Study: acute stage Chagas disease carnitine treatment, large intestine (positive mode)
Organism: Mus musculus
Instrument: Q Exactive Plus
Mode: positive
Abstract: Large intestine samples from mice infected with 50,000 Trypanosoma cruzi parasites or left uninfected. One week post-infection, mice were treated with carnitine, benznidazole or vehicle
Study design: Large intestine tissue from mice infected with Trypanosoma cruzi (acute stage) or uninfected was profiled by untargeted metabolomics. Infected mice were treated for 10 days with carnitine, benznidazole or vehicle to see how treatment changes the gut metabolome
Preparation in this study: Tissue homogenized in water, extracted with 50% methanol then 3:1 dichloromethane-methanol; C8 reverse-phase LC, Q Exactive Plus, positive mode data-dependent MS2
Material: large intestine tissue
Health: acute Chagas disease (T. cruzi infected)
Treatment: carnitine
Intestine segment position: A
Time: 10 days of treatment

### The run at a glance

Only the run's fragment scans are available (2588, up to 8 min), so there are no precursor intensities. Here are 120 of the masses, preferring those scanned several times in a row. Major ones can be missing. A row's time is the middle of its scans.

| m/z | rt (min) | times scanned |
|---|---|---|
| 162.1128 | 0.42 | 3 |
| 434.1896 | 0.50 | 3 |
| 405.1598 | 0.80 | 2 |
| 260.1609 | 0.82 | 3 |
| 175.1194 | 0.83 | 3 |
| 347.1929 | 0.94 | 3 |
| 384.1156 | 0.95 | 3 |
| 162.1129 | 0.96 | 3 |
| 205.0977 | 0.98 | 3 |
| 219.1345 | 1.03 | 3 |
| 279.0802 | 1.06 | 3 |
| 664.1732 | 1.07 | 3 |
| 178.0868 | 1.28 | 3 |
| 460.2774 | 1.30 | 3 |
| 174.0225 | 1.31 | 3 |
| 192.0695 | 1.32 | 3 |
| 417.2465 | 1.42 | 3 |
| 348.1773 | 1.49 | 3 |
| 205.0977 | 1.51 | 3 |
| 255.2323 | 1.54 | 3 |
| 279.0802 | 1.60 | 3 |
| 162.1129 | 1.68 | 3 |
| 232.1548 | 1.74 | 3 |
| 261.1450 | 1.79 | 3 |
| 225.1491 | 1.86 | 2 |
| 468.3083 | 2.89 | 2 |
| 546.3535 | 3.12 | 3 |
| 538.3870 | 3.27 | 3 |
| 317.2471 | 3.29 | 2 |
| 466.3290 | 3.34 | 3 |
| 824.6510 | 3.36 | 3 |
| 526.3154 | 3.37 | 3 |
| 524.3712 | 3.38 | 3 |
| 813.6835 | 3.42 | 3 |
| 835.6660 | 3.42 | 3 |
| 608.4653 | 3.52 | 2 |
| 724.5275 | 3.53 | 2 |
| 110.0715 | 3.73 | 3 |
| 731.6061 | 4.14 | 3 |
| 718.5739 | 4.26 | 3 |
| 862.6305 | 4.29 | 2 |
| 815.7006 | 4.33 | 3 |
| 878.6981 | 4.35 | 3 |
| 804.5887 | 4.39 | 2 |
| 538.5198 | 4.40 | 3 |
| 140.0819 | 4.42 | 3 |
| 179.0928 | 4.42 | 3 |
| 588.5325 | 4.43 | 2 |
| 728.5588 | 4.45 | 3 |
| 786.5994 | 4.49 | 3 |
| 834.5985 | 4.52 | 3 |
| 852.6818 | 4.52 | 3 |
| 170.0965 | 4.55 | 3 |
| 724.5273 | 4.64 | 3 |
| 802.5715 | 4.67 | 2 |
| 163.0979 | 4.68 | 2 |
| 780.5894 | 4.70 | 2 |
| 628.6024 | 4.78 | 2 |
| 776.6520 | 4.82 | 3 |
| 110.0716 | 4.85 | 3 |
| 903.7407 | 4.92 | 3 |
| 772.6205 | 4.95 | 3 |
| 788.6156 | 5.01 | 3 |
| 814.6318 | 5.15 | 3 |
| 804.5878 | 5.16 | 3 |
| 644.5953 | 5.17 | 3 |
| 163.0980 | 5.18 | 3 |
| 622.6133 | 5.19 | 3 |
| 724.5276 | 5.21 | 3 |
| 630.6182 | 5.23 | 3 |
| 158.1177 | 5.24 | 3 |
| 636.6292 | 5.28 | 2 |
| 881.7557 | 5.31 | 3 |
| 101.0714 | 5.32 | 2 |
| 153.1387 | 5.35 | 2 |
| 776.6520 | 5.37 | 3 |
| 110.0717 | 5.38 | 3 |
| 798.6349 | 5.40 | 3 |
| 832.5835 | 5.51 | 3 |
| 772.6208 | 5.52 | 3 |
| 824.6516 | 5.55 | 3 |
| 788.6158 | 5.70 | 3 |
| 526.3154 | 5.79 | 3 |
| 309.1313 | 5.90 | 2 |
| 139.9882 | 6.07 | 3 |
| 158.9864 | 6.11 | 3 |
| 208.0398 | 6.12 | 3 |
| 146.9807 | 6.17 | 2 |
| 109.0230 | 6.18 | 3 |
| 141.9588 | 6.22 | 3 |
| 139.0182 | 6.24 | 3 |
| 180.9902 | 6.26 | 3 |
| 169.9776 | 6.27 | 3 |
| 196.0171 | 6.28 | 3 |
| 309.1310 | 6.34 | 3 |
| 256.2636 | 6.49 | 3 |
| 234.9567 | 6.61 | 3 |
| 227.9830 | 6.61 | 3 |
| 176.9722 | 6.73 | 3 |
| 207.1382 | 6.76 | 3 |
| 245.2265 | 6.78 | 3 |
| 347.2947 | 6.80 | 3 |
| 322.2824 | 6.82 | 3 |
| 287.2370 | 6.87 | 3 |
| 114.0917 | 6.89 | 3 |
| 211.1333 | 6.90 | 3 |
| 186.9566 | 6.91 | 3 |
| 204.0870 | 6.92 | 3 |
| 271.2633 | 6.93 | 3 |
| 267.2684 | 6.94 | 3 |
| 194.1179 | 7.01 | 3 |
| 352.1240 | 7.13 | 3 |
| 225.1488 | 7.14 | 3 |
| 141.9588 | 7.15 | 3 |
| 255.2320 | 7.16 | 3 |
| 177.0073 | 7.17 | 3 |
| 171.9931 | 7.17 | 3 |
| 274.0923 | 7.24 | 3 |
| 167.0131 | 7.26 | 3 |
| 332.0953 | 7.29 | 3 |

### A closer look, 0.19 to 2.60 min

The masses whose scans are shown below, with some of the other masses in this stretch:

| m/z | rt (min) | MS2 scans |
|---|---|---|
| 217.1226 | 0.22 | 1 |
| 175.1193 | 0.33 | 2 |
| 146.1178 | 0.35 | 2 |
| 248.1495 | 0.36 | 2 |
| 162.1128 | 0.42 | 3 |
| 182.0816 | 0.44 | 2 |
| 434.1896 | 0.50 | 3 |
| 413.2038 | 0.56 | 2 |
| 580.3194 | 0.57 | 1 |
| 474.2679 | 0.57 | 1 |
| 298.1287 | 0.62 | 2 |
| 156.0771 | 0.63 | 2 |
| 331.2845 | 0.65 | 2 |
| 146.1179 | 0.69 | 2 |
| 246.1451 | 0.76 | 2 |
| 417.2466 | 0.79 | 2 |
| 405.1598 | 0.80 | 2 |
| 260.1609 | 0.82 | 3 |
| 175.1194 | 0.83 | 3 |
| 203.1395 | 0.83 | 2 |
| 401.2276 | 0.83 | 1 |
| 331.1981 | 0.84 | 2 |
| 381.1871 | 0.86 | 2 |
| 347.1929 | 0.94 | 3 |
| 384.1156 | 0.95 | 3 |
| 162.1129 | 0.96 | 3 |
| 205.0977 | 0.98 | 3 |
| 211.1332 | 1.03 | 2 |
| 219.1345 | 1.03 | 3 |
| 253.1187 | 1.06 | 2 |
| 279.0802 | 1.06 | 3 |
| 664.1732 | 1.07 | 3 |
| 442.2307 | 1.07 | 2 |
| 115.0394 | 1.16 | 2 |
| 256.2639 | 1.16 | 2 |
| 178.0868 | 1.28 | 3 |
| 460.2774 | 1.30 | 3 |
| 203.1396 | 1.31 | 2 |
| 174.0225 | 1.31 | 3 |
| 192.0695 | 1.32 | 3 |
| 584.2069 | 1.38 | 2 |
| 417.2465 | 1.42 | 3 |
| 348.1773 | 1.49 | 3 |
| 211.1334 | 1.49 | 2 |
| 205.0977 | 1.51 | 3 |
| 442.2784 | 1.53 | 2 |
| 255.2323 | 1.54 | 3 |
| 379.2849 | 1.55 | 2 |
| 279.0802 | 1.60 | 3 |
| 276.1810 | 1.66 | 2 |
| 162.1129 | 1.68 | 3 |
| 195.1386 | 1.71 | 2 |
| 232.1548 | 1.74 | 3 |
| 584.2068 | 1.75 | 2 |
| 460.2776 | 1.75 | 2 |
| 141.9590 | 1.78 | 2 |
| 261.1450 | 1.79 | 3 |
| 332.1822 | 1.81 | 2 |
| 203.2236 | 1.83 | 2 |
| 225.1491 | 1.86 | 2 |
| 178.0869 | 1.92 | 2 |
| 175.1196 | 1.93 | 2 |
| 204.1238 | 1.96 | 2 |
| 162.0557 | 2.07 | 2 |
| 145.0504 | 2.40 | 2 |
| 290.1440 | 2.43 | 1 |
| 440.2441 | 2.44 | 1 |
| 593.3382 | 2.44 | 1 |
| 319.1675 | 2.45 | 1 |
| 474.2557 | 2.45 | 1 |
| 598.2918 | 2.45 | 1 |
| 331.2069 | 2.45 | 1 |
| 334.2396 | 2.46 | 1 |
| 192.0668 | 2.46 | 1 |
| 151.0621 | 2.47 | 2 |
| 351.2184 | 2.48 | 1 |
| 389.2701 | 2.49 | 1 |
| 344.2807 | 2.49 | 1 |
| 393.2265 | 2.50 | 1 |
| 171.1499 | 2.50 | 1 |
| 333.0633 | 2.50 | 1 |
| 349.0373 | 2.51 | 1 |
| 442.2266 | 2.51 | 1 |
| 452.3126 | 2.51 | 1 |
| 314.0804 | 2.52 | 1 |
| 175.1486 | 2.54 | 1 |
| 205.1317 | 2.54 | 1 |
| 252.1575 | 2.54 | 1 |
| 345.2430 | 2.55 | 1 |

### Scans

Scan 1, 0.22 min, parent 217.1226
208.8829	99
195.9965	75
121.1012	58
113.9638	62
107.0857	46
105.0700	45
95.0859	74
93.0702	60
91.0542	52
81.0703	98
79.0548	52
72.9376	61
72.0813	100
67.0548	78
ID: By mass alone: 121.1012 C9H13+, 107.0857 C8H11+, 105.0700 C8H9+, 95.0859 C7H11+, 93.0702 C7H9+, 91.0542 C7H7+, 81.0703 C6H9+, 79.0548 C6H7+, 72.0813 C4H10N+, 67.0548 C5H7+. Often a marker: 91.0542 (benzyl or tropylium); isomers are possible. No confident formula. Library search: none.

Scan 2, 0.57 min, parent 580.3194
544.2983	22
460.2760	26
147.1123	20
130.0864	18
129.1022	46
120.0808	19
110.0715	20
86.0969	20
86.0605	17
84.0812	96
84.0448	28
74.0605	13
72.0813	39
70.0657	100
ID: Losses from the precursor: 2 H2O to 544.2983. By mass alone: 147.1123 C6H15N2O2+, 120.0808 C8H10N+, 86.0969 C5H12N+, 86.0605 C4H8NO+, 84.0812 C5H10N+, 84.0448 C4H6NO+, 74.0605 C3H8NO+, 72.0813 C4H10N+, 70.0657 C4H8N+. Often a marker: 120.0808 (phenylalanine immonium), 86.0969 (leucine or isoleucine immonium), 84.0812 (lysine or pipecolate immonium); isomers are possible. No confident formula. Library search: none.

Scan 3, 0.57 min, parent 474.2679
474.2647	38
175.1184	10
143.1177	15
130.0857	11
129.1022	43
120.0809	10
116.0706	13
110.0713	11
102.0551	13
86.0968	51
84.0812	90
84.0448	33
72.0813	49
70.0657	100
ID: By mass alone: 120.0809 C8H10N+, 116.0706 C5H10NO2+, 110.0713 C5H8N3+, 102.0551 C4H8NO2+, 86.0968 C5H12N+, 84.0812 C5H10N+, 84.0448 C4H6NO+, 72.0813 C4H10N+, 70.0657 C4H8N+. Often a marker: 86.0968 (leucine or isoleucine immonium), 84.0812 (lysine or pipecolate immonium), 84.0448 (glutamate or glutamine fragment); isomers are possible. No confident formula. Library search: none.

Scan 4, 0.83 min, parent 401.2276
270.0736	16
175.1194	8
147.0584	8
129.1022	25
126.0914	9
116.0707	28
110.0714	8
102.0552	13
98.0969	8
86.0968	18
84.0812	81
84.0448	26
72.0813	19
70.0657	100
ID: By mass alone: 116.0707 C5H10NO2+, 102.0552 C4H8NO2+, 98.0969 C6H12N+, 86.0968 C5H12N+, 84.0812 C5H10N+, 84.0448 C4H6NO+, 72.0813 C4H10N+, 70.0657 C4H8N+. Often a marker: 86.0968 (leucine or isoleucine immonium), 84.0812 (lysine or pipecolate immonium), 84.0448 (glutamate or glutamine fragment); isomers are possible. Tentative formulas, best first: C19H33N2O7+, score 0.29. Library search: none.

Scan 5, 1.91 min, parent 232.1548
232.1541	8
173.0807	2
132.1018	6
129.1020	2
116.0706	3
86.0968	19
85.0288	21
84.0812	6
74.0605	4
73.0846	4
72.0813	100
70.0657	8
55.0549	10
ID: The ion is C11H22NO4+. A better scan would help confirm this.
Peaks: 232.1541 C11H22NO4+ precursor; 132.1018 C6H14NO2+ (C5H8O2 lost); 86.0968 C5H12N+ (C6H10O4 lost); 85.0288 C4H5O2+ (C7H17NO2 lost); 84.0812 C5H10N+ (C6H12O4 lost); 74.0605 C3H8NO+ (C8H14O3 lost); 72.0813 C4H10N+ (C7H12O4 lost); 70.0657 C4H8N+ (C7H14O4 lost); 55.0549 C4H7+ (C7H15NO4 lost)

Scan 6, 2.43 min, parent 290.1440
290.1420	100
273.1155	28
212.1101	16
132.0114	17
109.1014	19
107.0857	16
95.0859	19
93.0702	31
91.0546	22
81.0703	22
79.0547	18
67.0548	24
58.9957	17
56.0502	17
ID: Tentative composition C13H24NO4S+.
Peaks: 290.1420 C13H24NO4S+ precursor; 273.1155 C13H21O4S+ (NH3 lost); 212.1101 C11H18NOS+ (C2H6O3 lost); 132.0114 C4H6NO2S+ (C9H18O2 lost); 109.1014 C8H13+ (C5H11NO4S lost); 107.0857 C8H11+ (C5H13NO4S lost); 95.0859 C7H11+ (C6H13NO4S lost); 93.0702 C7H9+ (C6H15NO4S lost); 91.0546 C7H7+; 81.0703 C6H9+; 79.0547 C6H7+; 67.0548 C5H7+; 58.9957 C2H3S+; 56.0502 C3H6N+

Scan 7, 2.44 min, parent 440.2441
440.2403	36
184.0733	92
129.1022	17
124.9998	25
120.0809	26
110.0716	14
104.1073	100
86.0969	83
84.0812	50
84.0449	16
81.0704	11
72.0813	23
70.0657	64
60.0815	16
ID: By mass alone: 120.0809 C8H10N+, 104.1073 C5H14NO+, 86.0969 C5H12N+, 84.0812 C5H10N+, 84.0449 C4H6NO+, 81.0704 C6H9+, 72.0813 C4H10N+, 70.0657 C4H8N+, 60.0815 C3H10N+. Often a marker: 120.0809 (phenylalanine immonium), 104.1073 (choline), 84.0812 (lysine or pipecolate immonium); isomers are possible. No confident formula. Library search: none.

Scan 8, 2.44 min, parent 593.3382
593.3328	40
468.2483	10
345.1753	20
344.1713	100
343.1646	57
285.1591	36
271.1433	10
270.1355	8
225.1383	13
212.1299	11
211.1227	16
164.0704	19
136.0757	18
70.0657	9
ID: By mass alone: 70.0657 C4H8N+. No confident formula. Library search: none.

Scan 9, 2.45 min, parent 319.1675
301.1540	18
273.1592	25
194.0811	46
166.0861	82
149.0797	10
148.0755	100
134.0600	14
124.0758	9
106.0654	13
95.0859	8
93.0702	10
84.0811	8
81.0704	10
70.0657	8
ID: Ion C17H23N2O4+, likely [M+H]+ of C17H22N2O4; structure open.
Peaks: 301.1540 C17H21N2O3+ (H2O lost); 273.1592 C16H21N2O2+ (CH2O2 lost); 194.0811 C10H12NO3+ (C7H11NO lost); 166.0861 C9H12NO2+ (C8H11NO2 lost); 148.0755 C9H10NO+ (C8H13NO3 lost); 134.0600 C8H8NO+ (C9H15NO3 lost); 124.0758 C7H10NO+ (C10H13NO3 lost); 106.0654 C7H8N+; 95.0859 C7H11+; 93.0702 C7H9+; 84.0811 C5H10N+; 81.0704 C6H9+; 70.0657 C4H8N+

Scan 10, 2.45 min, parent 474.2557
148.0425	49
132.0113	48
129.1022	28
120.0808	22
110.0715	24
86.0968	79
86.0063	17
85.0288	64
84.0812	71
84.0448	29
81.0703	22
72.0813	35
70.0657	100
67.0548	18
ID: By mass alone: 120.0808 C8H10N+, 86.0968 C5H12N+, 85.0288 C4H5O2+, 84.0812 C5H10N+, 84.0448 C4H6NO+, 81.0703 C6H9+, 72.0813 C4H10N+, 70.0657 C4H8N+, 67.0548 C5H7+. Often a marker: 120.0808 (phenylalanine immonium), 84.0812 (lysine or pipecolate immonium), 84.0448 (glutamate or glutamine fragment); isomers are possible. No confident formula. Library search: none.

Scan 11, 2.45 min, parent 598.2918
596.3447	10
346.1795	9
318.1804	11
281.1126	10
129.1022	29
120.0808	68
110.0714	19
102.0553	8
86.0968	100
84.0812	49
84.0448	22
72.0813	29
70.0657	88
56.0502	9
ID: Tentative composition C33H41N3NaO6+. This ion alone may not settle the call.
Peaks: 129.1022 C6H13N2O+; 120.0808 C8H10N+; 110.0714 C5H8N3+; 102.0553 C4H8NO2+; 86.0968 C5H12N+; 84.0812 C5H10N+; 84.0448 C4H6NO+; 72.0813 C4H10N+; 70.0657 C4H8N+; 56.0502 C3H6N+

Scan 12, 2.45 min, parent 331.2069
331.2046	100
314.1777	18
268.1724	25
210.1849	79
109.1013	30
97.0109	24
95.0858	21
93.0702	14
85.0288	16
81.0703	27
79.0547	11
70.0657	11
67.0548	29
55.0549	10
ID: Tentative composition C16H31N2O3S+. A better scan would help confirm this.
Peaks: 331.2046 C16H31N2O3S+ precursor; 314.1777 C16H28NO3S+ (NH3 lost); 268.1724 C15H26NOS+ (CH5NO2 lost); 210.1849 C13H24NO+ (C3H7NO2S lost); 109.1013 C8H13+; 97.0109 C5H5S+; 95.0858 C7H11+; 93.0702 C7H9+; 85.0288 C4H5O2+; 81.0703 C6H9+; 79.0547 C6H7+; 70.0657 C4H8N+; 67.0548 C5H7+; 55.0549 C4H7+

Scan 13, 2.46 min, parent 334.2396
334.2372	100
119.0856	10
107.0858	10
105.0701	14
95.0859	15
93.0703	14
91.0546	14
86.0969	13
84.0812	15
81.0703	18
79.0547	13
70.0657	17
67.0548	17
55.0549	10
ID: Tentative composition C20H32NO3+.
Peaks: 334.2372 C20H32NO3+ precursor; 119.0856 C9H11+; 107.0858 C8H11+; 105.0701 C8H9+; 95.0859 C7H11+; 93.0703 C7H9+; 91.0546 C7H7+; 86.0969 C5H12N+; 84.0812 C5H10N+; 81.0703 C6H9+; 79.0547 C6H7+; 70.0657 C4H8N+; 67.0548 C5H7+; 55.0549 C4H7+

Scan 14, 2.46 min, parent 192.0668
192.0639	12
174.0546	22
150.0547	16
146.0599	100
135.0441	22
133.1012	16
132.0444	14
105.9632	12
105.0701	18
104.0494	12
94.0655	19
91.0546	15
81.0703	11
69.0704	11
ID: Ion C10H10NO3+, likely [M+H]+ of C10H9NO3; structure open. A better scan would help confirm this.
Peaks: 192.0639 C10H10NO3+ precursor; 174.0546 C10H8NO2+ (H2O lost); 150.0547 C8H8NO2+ (C2H2O lost); 146.0599 C9H8NO+ (CH2O2 lost); 135.0441 C8H7O2+ (C2H3NO lost); 132.0444 C8H6NO+ (C2H4O2 lost); 105.0701 C8H9+ (C2HNO3 lost); 104.0494 C7H6N+ (C3H4O3 lost); 94.0655 C6H8N+ (C4H2O3 lost); 91.0546 C7H7+ (C3H3NO3 lost)
Possible structures for C10H9NO3 [M+H]+ (probability): 5-hydroxyindole-3-acetic acid, O=C(O)Cc1c[nH]c2ccc(O)cc12: 42%; not listed: 58%

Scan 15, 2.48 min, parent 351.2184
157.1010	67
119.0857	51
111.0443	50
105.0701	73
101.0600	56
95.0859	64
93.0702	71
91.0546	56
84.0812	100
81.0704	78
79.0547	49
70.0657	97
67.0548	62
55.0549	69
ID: By mass alone: 157.1010 C12H13+, 119.0857 C9H11+, 105.0701 C8H9+, 95.0859 C7H11+, 93.0702 C7H9+, 91.0546 C7H7+, 84.0812 C5H10N+, 81.0704 C6H9+, 79.0547 C6H7+, 70.0657 C4H8N+, 67.0548 C5H7+, 55.0549 C4H7+. Often a marker: 91.0546 (benzyl or tropylium), 84.0812 (lysine or pipecolate immonium), 70.0657 (proline immonium); isomers are possible. Tentative formulas, best first: C21H27N4O+, score 0.25. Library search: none.

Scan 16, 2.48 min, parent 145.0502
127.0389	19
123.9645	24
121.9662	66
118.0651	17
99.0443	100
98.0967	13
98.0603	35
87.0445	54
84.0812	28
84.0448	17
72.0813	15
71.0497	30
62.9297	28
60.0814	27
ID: Losses from the precursor: H2O to 127.0389, CH2O2 to 99.0443, C2H2O3 to 71.0497. By mass alone: 87.0445 C4H7O2+, 84.0448 C4H6NO+, 71.0497 C4H7O+. Often a marker: 84.0448 (glutamate or glutamine fragment); isomers are possible. No confident formula. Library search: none.

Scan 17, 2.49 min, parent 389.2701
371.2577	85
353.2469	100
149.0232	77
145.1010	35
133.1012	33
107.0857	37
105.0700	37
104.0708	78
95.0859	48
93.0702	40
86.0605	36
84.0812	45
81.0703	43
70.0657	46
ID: By mass alone: 145.1010 C11H13+, 133.1012 C10H13+, 107.0857 C8H11+, 105.0700 C8H9+, 104.0708 C4H10NO2+, 95.0859 C7H11+, 93.0702 C7H9+, 86.0605 C4H8NO+, 84.0812 C5H10N+, 81.0703 C6H9+, 70.0657 C4H8N+. Often a marker: 84.0812 (lysine or pipecolate immonium), 70.0657 (proline immonium); isomers are possible. No confident formula. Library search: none.

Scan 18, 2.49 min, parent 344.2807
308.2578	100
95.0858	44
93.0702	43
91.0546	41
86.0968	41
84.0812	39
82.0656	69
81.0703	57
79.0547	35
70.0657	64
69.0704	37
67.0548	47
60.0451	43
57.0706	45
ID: Tentative composition C19H38NO4+.
Peaks: 308.2578 C19H34NO2+ (2 H2O lost); 95.0858 C7H11+; 93.0702 C7H9+; 91.0546 C7H7+; 81.0703 C6H9+; 79.0547 C6H7+; 69.0704 C5H9+; 67.0548 C5H7+; 57.0706 C4H9+

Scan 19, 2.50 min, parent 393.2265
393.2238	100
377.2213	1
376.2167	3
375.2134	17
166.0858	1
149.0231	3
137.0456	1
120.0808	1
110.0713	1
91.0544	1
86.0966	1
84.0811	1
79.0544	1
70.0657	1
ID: Tentatively 6-keto-PGF1a, CCCCCC(O)C=CC1C(O)CC(O)C1CC(=O)CCCCC(=O)O (C20H34O6, [M+Na]+).
Peaks: 393.2238 C20H34NaO6+ precursor; 375.2134 C20H32NaO5+ (H2O lost); 149.0231 C8H5O3+; 91.0544 C7H7+
Possible structures for C20H34O6 [M+Na]+ (probability): 6-keto-PGF1a, CCCCCC(O)C=CC1C(O)CC(O)C1CC(=O)CCCCC(=O)O: 68%; grayanotoxin III, CC1(O)CC23CC(O)C4(O)C(CC(O)C4(C)C)C(C)(O)C2CCC1C3O: 5%; CC1(O)CC23CC1CCC2C(C)(O)C1CC(O)C(C)(C)C1(O)C(O)C3O: 4%; Kalmanol, CC1(O)CC2(O)CC(O)C3(O)C(CC(O)C3(C)C)C(C)(O)C3CCC1C32: 3%; not listed: 20%

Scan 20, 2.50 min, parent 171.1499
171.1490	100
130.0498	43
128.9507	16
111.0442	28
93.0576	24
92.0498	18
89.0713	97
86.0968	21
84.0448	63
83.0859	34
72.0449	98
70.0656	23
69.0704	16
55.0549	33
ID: Tentative composition C9H19N2O+.
Peaks: 171.1490 C9H19N2O+ precursor; 93.0576 C6H7N+•; 92.0498 C6H6N+; 89.0713 C3H9N2O+ (C6H10 lost); 86.0968 C5H12N+ (C4H7NO lost); 84.0448 C4H6NO+ (C5H13N lost); 83.0859 C6H11+ (C3H8N2O lost); 72.0449 C3H6NO+ (C6H13N lost); 70.0656 C4H8N+ (C5H11NO lost); 69.0704 C5H9+ (C4H10N2O lost); 55.0549 C4H7+ (C5H12N2O lost)

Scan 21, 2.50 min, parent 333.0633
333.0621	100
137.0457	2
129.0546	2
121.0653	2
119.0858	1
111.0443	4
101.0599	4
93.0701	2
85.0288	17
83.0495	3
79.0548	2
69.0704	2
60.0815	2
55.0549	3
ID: By mass alone: 121.0653 C8H9O+, 119.0858 C9H11+, 93.0701 C7H9+, 85.0288 C4H5O2+, 83.0495 C5H7O+, 79.0548 C6H7+, 69.0704 C5H9+, 60.0815 C3H10N+, 55.0549 C4H7+. Often a marker: 85.0288 (the acylcarnitine marker); isomers are possible. No confident formula. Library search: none.

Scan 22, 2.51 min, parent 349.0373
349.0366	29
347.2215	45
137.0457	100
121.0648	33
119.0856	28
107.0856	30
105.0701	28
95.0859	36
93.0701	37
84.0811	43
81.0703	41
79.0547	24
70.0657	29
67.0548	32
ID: [M+K]+ of C12H14N4O4S, probably Sulfadimethoxine, COc1cc(NS(=O)(=O)c2ccc(N)cc2)nc(OC)n1. A better scan would help confirm this.
Peaks: 349.0366 C12H14KN4O4S+ precursor; 137.0457 C5H5N4O+; 121.0648 C8H9O+; 119.0856 C9H11+; 107.0856 C8H11+; 105.0701 C8H9+; 95.0859 C7H11+; 93.0701 C7H9+; 84.0811 C5H10N+; 81.0703 C6H9+; 79.0547 C6H7+; 70.0657 C4H8N+; 67.0548 C5H7+
Possible structures for C12H14N4O4S [M+K]+ (probability): Sulfadimethoxine, COc1cc(NS(=O)(=O)c2ccc(N)cc2)nc(OC)n1: 76%; not listed: 24%

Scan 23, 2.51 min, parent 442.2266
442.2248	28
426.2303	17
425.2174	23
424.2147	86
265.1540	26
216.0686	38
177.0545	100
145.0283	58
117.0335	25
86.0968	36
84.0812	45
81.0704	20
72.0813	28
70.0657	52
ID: Tentative formulas, best first: C22H36NO6S+, score 0.77. Assuming C22H36NO6S+: assigned product ions: 424.2147 C22H34NO5S+, 216.0686 C9H14NO3S+, 177.0545 C10H9O3+, 145.0283 C9H5O2+, 117.0335 C8H5O+, 86.0968 C5H12N+, 84.0812 C5H10N+, 81.0704 C6H9+, 72.0813 C4H10N+, 70.0657 C4H8N+. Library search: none.

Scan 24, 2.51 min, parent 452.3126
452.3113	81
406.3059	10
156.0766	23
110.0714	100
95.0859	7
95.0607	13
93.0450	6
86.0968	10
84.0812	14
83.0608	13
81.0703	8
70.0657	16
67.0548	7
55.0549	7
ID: Ion C24H42N3O5+, likely [M+H]+ of C24H41N3O5; structure open. A better scan would help confirm this.
Peaks: 452.3113 C24H42N3O5+ precursor; 406.3059 C23H40N3O3+ (CH2O2 lost); 156.0766 C6H10N3O2+; 110.0714 C5H8N3+; 95.0859 C7H11+; 95.0607 C5H7N2+; 93.0450 C5H5N2+; 86.0968 C5H12N+; 84.0812 C5H10N+; 83.0608 C4H7N2+; 81.0703 C6H9+; 70.0657 C4H8N+; 67.0548 C5H7+; 55.0549 C4H7+
Possible structures for C24H41N3O5 [M+H]+ (probability): O=C(O)CCCCCCCCCCCCCCCCC(=O)NC(Cc1cnc[nH]1)C(=O)O (in silico): 7%; O=C(CCCCCCCC1OC1CCCCCCCCO)NC(Cc1cnc[nH]1)C(=O)O (in silico): 4%; not listed: 89%

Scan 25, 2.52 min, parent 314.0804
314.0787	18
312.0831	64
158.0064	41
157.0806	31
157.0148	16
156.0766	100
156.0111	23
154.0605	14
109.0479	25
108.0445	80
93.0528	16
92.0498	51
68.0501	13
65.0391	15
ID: By mass alone: 156.0766 C6H10N3O2+, 154.0605 C6H8N3O2+, 92.0498 C6H6N+, 68.0501 C4H6N+, 65.0391 C5H5+. No confident formula. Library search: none.

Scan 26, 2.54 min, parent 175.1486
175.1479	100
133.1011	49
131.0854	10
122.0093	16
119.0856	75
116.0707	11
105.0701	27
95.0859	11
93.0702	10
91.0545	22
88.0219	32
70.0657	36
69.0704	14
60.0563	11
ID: Losses from the precursor: C3H6 to 133.1011, C4H8 to 119.0856. By mass alone: 133.1011 C10H13+, 131.0854 C10H11+, 119.0856 C9H11+, 105.0701 C8H9+, 95.0859 C7H11+, 93.0702 C7H9+, 91.0545 C7H7+, 69.0704 C5H9+. Often a marker: 91.0545 (benzyl or tropylium); isomers are possible. No confident formula. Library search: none.

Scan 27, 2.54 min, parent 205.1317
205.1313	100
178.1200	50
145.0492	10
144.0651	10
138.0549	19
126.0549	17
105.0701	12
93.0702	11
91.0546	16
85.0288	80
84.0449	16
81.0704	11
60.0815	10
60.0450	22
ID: Tentative composition C10H18N2NaO+. A better scan would help confirm this.
Peaks: 205.1313 C10H18N2NaO+ precursor; 178.1200 C9H17NNaO+ (HCN lost); 105.0701 C8H9+; 93.0702 C7H9+ (C3H9N2NaO lost); 91.0546 C7H7+; 84.0449 C4H6NO+ (C6H12NNa lost); 81.0704 C6H9+ (C4H9N2NaO lost); 60.0815 C3H10N+ (C7H8NNaO lost); 60.0450 C2H6NO+ (C8H12NNa lost)

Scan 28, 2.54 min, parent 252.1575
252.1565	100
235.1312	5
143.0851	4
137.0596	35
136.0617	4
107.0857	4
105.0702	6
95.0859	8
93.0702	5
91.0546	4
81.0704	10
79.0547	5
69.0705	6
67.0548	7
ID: Tentative composition C12H23NNaO3+. This ion alone may not settle the call.
Peaks: 252.1565 C12H23NNaO3+ precursor; 235.1312 C12H20NaO3+ (NH3 lost); 143.0851 C11H11+; 137.0596 C8H9O2+; 107.0857 C8H11+; 105.0702 C8H9+; 95.0859 C7H11+ (C5H12NNaO3 lost); 93.0702 C7H9+; 91.0546 C7H7+; 81.0704 C6H9+ (C6H14NNaO3 lost); 79.0547 C6H7+; 69.0705 C5H9+ (C7H14NNaO3 lost); 67.0548 C5H7+ (C7H16NNaO3 lost)

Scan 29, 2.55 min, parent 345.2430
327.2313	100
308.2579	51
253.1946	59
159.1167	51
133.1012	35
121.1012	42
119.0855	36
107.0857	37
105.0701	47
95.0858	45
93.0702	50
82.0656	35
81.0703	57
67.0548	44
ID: By mass alone: 159.1167 C12H15+, 133.1012 C10H13+, 121.1012 C9H13+, 119.0855 C9H11+, 107.0857 C8H11+, 105.0701 C8H9+, 95.0858 C7H11+, 93.0702 C7H9+, 82.0656 C5H8N+, 81.0703 C6H9+, 67.0548 C5H7+. No confident formula. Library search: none.

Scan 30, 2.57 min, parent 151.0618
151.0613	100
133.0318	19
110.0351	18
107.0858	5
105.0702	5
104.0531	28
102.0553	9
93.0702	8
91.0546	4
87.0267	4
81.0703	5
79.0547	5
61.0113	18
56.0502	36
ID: The ion is C6H7N4O+.

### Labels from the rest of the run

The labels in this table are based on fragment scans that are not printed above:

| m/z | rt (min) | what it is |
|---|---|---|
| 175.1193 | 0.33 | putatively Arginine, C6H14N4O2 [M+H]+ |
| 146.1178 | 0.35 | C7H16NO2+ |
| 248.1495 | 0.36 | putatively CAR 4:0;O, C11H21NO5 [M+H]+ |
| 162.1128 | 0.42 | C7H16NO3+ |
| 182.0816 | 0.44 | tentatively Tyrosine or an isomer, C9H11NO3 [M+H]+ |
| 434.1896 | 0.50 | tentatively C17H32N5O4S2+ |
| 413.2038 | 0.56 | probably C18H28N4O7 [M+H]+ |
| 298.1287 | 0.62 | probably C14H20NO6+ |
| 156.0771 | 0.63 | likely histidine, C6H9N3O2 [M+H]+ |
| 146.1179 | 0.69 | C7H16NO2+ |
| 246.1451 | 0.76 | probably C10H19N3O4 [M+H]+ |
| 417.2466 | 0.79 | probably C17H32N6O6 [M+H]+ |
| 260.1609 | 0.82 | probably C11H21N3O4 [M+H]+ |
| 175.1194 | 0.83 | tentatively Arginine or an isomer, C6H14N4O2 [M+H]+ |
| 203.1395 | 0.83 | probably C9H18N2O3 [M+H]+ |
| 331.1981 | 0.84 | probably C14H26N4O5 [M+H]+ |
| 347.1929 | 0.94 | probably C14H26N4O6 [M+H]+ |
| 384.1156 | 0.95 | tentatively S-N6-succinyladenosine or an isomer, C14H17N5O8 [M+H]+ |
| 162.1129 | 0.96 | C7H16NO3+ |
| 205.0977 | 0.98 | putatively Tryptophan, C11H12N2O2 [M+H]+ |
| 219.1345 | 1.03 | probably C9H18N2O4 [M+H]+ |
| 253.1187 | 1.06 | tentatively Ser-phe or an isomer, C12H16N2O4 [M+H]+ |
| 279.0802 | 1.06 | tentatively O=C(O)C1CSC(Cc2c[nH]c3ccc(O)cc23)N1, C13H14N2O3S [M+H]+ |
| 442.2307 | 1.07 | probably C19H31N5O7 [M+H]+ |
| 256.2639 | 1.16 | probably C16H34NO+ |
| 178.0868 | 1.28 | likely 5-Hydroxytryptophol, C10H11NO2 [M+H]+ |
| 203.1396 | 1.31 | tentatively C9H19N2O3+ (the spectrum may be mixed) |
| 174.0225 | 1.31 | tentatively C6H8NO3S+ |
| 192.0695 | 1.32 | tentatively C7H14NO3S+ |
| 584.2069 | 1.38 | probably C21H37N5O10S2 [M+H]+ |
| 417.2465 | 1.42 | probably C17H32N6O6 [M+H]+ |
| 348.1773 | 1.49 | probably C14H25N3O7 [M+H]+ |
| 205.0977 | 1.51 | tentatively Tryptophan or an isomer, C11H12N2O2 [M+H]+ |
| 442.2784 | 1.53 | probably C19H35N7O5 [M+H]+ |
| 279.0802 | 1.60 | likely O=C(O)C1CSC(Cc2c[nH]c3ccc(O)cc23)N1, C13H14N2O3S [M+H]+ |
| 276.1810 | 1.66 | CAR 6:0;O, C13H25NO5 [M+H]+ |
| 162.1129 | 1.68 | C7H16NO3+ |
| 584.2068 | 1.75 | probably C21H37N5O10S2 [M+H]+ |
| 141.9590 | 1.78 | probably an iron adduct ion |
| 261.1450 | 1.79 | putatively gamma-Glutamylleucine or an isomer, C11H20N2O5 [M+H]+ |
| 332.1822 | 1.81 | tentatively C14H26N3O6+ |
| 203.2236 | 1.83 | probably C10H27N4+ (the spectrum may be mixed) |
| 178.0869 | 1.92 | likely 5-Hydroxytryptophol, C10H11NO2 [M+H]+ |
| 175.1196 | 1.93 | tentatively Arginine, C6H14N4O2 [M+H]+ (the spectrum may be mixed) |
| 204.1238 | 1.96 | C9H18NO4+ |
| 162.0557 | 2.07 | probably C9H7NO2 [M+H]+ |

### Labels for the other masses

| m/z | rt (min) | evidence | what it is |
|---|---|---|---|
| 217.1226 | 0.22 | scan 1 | unknown |
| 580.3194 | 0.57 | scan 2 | unknown |
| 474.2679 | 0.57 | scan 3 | unknown |
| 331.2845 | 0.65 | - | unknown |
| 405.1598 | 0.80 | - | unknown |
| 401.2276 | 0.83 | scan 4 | unknown |
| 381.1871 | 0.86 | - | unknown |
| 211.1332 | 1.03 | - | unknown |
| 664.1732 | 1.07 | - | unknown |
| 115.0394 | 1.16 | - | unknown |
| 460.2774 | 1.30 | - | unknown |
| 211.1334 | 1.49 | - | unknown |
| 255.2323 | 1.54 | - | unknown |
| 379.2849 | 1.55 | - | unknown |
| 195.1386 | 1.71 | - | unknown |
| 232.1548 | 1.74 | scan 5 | probably C11H22NO4+ |
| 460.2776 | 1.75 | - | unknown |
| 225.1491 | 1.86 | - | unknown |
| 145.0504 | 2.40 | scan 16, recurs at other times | unknown (perhaps background, or a peak's tail) |
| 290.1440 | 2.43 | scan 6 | tentatively C13H24NO4S+ |
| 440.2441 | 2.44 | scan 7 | unknown |
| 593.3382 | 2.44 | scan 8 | unknown |
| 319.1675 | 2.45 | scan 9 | probably C17H22N2O4 [M+H]+ |
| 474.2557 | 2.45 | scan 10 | unknown |
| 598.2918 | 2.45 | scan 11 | tentatively C33H41N3NaO6+ |
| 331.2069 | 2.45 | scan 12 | tentatively C16H31N2O3S+ |
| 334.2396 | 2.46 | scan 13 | tentatively C20H32NO3+ |
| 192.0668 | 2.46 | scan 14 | probably C10H9NO3 [M+H]+ |
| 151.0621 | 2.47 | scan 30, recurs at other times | probably C6H7N4O+ (perhaps background, or a peak's tail) |
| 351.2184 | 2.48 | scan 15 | unknown |
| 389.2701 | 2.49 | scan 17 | unknown |
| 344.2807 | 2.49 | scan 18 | tentatively C19H38NO4+ |
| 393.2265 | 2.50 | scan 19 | tentatively 6-keto-PGF1a, C20H34O6 [M+Na]+ |
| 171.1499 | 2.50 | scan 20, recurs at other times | tentatively C9H19N2O+ (perhaps background, or a peak's tail) |
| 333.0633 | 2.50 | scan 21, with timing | probably [M+Na]+ of the molecule that gives 349.0373 (likely Sulfadimethoxine), often an added standard |
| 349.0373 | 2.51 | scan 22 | likely Sulfadimethoxine, C12H14N4O4S [M+K]+, often an added standard |
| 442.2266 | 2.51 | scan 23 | unknown |
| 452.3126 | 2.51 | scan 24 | probably C24H41N3O5 [M+H]+ |
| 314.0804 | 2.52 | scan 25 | unknown |
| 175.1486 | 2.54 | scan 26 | unknown |
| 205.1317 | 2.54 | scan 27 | tentatively C10H18N2NaO+ |
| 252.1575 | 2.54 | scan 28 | tentatively C12H23NNaO3+ |
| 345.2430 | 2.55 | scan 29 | unknown |

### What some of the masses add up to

- At 2.51 min, 2 masses probably come from one molecule, likely Sulfadimethoxine (C12H14N4O4S), often an added standard: 349.0373 [M+K]+ and 333.0633 [M+Na]+.